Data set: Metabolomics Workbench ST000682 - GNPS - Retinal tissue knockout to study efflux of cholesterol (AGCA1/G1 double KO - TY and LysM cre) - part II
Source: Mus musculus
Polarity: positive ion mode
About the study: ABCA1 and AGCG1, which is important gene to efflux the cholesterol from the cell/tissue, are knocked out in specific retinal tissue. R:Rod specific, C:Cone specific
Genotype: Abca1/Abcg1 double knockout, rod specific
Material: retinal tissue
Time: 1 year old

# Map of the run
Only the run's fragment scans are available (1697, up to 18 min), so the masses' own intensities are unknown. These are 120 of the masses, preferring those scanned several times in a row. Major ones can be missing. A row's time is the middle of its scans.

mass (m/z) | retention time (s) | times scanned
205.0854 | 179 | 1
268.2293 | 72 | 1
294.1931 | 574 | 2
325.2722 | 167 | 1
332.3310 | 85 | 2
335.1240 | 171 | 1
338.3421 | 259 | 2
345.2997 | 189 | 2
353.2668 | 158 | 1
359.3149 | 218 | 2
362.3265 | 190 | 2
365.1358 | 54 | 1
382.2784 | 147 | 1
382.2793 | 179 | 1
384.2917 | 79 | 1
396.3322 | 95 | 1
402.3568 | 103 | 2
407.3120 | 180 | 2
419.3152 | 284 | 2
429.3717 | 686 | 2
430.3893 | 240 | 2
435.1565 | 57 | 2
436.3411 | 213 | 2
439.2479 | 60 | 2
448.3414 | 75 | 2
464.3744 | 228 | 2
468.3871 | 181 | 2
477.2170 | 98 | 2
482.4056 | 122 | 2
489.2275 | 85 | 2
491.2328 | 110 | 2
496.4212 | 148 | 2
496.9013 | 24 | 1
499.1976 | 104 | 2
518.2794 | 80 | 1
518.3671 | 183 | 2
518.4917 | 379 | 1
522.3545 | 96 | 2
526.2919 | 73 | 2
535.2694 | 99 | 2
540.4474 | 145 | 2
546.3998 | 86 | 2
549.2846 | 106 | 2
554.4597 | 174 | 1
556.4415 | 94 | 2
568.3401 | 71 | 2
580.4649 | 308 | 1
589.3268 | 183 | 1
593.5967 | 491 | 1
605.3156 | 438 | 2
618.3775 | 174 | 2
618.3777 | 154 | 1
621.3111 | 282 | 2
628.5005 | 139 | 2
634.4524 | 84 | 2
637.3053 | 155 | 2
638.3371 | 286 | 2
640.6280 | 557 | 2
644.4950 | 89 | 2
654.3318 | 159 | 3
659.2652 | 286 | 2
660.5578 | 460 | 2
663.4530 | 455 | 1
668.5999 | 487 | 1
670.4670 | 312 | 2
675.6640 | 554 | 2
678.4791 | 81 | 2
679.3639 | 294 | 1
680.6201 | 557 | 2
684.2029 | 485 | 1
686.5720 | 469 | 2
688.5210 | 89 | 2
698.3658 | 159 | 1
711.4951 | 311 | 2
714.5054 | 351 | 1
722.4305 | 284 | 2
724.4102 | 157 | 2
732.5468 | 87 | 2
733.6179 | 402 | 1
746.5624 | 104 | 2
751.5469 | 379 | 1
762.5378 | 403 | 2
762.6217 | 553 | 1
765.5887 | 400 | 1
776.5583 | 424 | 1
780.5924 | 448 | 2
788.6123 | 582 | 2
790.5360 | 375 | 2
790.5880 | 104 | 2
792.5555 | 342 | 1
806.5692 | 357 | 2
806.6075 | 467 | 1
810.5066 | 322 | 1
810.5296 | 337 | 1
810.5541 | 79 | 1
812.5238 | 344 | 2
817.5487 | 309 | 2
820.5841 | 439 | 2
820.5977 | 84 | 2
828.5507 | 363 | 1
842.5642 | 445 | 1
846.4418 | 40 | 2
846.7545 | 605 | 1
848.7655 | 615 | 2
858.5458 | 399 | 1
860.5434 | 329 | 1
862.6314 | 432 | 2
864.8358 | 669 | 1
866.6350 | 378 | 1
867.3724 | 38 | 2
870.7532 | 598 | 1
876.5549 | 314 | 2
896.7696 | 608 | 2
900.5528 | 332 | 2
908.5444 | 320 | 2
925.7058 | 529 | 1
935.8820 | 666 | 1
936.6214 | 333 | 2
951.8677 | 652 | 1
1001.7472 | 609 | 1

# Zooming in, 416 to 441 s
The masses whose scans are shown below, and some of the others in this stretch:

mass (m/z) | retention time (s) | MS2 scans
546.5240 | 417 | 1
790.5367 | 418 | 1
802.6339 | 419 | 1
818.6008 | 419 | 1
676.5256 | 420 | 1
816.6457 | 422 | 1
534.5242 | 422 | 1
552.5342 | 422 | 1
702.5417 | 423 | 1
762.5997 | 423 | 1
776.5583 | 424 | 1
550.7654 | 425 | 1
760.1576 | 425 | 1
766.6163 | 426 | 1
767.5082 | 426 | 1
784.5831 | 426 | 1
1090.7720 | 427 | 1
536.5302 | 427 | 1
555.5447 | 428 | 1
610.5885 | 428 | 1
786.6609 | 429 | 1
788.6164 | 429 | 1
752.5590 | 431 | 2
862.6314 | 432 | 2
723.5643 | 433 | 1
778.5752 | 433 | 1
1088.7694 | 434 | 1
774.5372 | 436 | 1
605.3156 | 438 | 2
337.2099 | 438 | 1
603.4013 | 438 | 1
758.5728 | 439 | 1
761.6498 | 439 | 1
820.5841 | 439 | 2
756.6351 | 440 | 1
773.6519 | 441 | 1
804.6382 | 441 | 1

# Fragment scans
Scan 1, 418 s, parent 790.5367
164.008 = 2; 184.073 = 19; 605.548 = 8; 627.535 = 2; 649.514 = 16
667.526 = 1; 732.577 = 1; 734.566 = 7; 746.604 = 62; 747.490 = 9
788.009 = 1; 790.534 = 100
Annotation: Best ion formula, uncertain: C43H78NNaO8P+. A better scan would help confirm this.

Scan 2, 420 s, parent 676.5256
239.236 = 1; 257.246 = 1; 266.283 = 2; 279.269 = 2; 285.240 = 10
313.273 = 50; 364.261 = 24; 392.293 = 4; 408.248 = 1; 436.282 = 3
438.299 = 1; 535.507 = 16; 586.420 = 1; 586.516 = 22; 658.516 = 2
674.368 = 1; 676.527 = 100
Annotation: C37H74NO7P, [M+H]+: PE O-32:1 or an isomer (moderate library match).
Peaks:
- 239.236: C16H31O+
- 257.246: C16H33O2+
- 266.283: C18H36N+
- 313.273: C19H37O3+
- 392.293: C20H43NO4P+
- 676.527: C37H75NO7P+ (precursor)

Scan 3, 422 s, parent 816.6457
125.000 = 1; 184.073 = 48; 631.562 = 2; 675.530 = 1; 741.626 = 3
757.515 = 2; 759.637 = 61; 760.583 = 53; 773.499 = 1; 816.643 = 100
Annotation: phosphatidylcholine; PC 38:1; C46H90NO8P; [M+H]+.
Peaks:
- 184.073: C5H15NO4P+
- 760.583: C42H83NO8P+ (C4H8 lost)
- 816.643: C46H91NO8P+ (precursor)

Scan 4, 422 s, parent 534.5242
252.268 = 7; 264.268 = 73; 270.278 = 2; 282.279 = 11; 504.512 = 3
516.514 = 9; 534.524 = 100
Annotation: The ion is C35H68NO2+. Confidence 1.00.
Peaks:
- 252.268: C17H34N+
- 264.268: C18H34N+
- 282.279: C18H36NO+
- 504.512: C34H66NO+ (CH2O lost)
- 516.514: C35H66NO+ (H2O lost)
- 534.524: C35H68NO2+ (precursor)

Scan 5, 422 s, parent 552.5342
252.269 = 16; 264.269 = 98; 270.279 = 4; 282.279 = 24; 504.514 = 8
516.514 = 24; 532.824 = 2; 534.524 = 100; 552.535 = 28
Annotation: ceramide; Cer 18:1;O2/17:0; C35H69NO3; [M+H]+.
Peaks:
- 252.269: C17H34N+
- 264.269: C18H34N+
- 282.279: C18H36NO+
- 504.514: C34H66NO+ (CH4O2 lost)
- 516.514: C35H66NO+ (2 H2O lost)
- 534.524: C35H68NO2+ (H2O lost)
- 552.535: C35H70NO3+ (precursor)

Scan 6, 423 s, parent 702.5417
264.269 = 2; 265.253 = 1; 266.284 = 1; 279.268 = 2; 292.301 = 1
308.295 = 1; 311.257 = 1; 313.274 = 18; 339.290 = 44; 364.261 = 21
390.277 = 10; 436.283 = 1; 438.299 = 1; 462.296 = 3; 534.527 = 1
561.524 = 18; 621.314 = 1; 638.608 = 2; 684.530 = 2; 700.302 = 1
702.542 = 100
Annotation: C39H77NO7P+; most likely C39H76NO7P as [M+H]+. No structure assigned. Confidence 1.00.
Peaks:
- 279.268: C19H35O+
- 313.274: C19H37O3+
- 339.290: C21H39O3+
- 390.277: C20H41NO4P+
- 462.296: C23H45NO6P+
- 561.524: C37H69O3+
- 684.530: C39H75NO6P+ (H2O lost)
- 702.542: C39H77NO7P+ (precursor)

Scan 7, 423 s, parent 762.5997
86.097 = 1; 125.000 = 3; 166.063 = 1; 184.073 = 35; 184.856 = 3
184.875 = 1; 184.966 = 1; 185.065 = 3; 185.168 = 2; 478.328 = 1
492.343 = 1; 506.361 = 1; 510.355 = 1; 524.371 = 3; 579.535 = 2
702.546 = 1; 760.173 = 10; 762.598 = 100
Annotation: Fragments are those of a phosphatidylcholine. Mass fits PC 34:0, C42H84NO8P, as [M+H]+.
Peaks:
- 125.000: C2H6O4P+
- 184.073: C5H15NO4P+
- 524.371: C26H55NO7P+
- 579.535: C37H71O4+
- 762.598: C42H85NO8P+ (precursor)

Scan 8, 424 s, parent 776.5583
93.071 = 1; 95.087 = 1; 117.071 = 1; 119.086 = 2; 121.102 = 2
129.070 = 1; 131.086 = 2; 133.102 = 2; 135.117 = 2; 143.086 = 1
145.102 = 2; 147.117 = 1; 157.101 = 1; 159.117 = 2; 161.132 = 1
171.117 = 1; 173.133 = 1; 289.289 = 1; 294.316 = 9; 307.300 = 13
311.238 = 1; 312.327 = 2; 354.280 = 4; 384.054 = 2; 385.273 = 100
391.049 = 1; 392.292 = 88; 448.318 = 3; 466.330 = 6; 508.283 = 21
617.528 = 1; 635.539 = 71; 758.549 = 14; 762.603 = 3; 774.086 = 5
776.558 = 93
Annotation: Tentatively the lipid PE O-40:7 (C45H78NO7P, [M+H]+). Confidence 0.51.
Peaks:
- 294.316: C20H40N+
- 307.300: C21H39O+
- 385.273: C25H37O3+
- 392.292: C20H43NO4P+
- 508.283: C27H43NO6P+
- 635.539: C43H71O3+
- 758.549: C45H77NO6P+ (H2O lost)
- 776.558: C45H79NO7P+ (precursor)

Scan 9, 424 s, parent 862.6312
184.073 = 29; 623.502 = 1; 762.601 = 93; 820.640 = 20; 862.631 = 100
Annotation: C50H89NO8P+; most likely C50H88NO8P as [M+H]+. No structure assigned. Confidence 0.91.
Peaks:
- 184.073: C5H15NO4P+
- 862.631: C50H89NO8P+ (precursor)

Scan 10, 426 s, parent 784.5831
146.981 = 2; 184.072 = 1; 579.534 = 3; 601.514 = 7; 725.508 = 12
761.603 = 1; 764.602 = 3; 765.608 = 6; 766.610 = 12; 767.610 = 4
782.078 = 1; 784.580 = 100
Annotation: Comes out with scan 7, and the two masses fit one molecule, C42H84NO8P, as [M+H]+ there and [M+Na]+ here. That would make the ion C42H84NNaO8P+.

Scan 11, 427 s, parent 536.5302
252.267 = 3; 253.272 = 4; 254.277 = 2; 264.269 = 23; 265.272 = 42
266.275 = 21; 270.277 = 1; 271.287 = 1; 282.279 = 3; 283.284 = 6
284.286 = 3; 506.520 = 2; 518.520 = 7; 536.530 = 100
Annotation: Best ion formula, uncertain: C35H68NO2+. The selected precursor is its M+2 isotope peak.

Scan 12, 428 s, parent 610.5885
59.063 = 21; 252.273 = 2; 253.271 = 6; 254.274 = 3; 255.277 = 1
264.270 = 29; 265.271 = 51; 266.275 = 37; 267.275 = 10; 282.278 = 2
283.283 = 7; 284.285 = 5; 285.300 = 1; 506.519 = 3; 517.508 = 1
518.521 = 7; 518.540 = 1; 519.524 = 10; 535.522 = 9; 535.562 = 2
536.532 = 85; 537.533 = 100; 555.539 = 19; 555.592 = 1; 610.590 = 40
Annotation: Reads as inorganic or metal-containing ion. A better scan would help confirm this. Confidence 0.76.

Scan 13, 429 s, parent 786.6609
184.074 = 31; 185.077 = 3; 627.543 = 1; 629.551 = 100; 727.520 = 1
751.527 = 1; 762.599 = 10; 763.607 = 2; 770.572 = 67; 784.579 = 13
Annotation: Best ion formula, uncertain: C45H90N2O6P+. The selected precursor is its M+1 isotope peak. Confidence 0.51.

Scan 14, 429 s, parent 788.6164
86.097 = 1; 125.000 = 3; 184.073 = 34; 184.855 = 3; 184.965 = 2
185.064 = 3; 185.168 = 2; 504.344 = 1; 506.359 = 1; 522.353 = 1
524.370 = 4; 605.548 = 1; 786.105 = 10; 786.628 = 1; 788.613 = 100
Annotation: PC 36:1, C44H86NO8P, [M+H]+; phosphatidylcholine by its class-specific fragments.
Peaks:
- 125.000: C2H6O4P+
- 184.073: C5H15NO4P+
- 504.344: C26H51NO6P+
- 524.370: C26H55NO7P+
- 605.548: C39H73O4+
- 788.613: C44H87NO8P+ (precursor)

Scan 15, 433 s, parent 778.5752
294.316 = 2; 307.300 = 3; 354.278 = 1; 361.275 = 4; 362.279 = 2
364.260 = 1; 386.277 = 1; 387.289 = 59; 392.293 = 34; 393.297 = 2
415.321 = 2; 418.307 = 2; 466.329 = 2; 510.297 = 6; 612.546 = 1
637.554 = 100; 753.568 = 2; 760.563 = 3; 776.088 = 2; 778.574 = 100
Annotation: Tentatively the lipid PE O-40:6 (C45H80NO7P, [M+H]+). Confidence 0.54.
Peaks:
- 361.275: C23H37O3+
- 387.289: C25H39O3+
- 510.297: C27H45NO6P+
- 637.554: C43H73O3+
- 778.574: C45H81NO7P+ (precursor)

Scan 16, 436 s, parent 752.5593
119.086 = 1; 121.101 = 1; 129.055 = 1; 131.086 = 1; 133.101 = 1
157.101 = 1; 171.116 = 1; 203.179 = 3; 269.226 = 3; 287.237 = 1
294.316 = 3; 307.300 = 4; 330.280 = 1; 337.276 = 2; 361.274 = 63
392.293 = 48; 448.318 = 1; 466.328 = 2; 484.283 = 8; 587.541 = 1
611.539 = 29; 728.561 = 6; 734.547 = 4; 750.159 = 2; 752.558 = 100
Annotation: The ion is C43H79NO7P+. Confidence 0.99.
Peaks:
- 203.179: C15H23+
- 269.226: C20H29+
- 294.316: C20H40N+
- 307.300: C21H39O+
- 361.274: C23H37O3+
- 484.283: C25H43NO6P+
- 611.539: C41H71O3+
- 734.547: C43H77NO6P+ (H2O lost)
- 752.558: C43H79NO7P+ (precursor)

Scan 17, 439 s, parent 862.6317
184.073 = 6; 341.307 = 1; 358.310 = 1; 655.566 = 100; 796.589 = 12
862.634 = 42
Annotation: Best ion formula, uncertain: C50H89NO8P+. Confidence 0.53.
Peaks:
- 184.073: C5H15NO4P+
- 655.566: C43H75O4+
- 796.589: C45H83NO8P+ (C5H6 lost)
- 862.634: C50H89NO8P+ (precursor)

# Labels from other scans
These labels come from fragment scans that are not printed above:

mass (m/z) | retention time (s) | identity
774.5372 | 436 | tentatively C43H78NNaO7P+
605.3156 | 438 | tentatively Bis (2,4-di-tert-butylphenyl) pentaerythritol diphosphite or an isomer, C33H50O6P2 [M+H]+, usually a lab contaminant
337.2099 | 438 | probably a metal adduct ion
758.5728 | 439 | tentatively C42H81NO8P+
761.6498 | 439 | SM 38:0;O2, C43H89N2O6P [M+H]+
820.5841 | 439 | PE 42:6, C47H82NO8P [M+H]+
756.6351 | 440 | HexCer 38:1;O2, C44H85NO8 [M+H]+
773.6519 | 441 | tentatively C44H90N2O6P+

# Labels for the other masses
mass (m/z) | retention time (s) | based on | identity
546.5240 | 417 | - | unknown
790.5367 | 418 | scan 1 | tentatively C43H78NNaO8P+
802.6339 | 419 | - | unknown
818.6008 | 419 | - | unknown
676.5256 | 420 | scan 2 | tentatively PE O-32:1 or an isomer, C37H74NO7P [M+H]+
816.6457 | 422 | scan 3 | PC 38:1, C46H90NO8P [M+H]+
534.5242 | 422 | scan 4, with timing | probably [M+H-H2O]+ of the molecule that gives 552.5342 (Cer 18:1;O2/17:0)
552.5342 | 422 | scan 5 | Cer 18:1;O2/17:0, C35H69NO3 [M+H]+
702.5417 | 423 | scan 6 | probably C39H76NO7P [M+H]+
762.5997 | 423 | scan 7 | PC 34:0, C42H84NO8P [M+H]+
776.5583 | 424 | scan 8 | tentatively PE O-40:7, C45H78NO7P [M+H]+
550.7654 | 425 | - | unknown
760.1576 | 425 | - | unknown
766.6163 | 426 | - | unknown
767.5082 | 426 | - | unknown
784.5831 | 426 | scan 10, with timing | probably [M+Na]+ of the molecule that gives 762.5997 (PC 34:0)
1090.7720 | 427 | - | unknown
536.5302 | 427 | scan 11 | perhaps an isotope peak of C35H68NO2+
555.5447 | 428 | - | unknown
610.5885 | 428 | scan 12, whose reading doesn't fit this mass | unknown
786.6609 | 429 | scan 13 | perhaps an isotope peak of C45H90N2O6P+
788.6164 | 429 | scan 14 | PC 36:1, C44H86NO8P [M+H]+
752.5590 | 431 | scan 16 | C43H79NO7P+
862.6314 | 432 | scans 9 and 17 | probably C50H88NO8P [M+H]+
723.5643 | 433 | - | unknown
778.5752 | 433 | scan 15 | tentatively PE O-40:6, C45H80NO7P [M+H]+
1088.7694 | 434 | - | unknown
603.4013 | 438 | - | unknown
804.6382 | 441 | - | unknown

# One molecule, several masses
- At 422 s, 2 masses probably come from one molecule, Cer 18:1;O2/17:0 (C35H69NO3): 552.5342 [M+H]+ and 534.5242 [M+H-H2O]+.
- At 423 s, 2 masses probably come from one molecule, PC 34:0 (C42H84NO8P): 762.5997 [M+H]+ and 784.5831 [M+Na]+.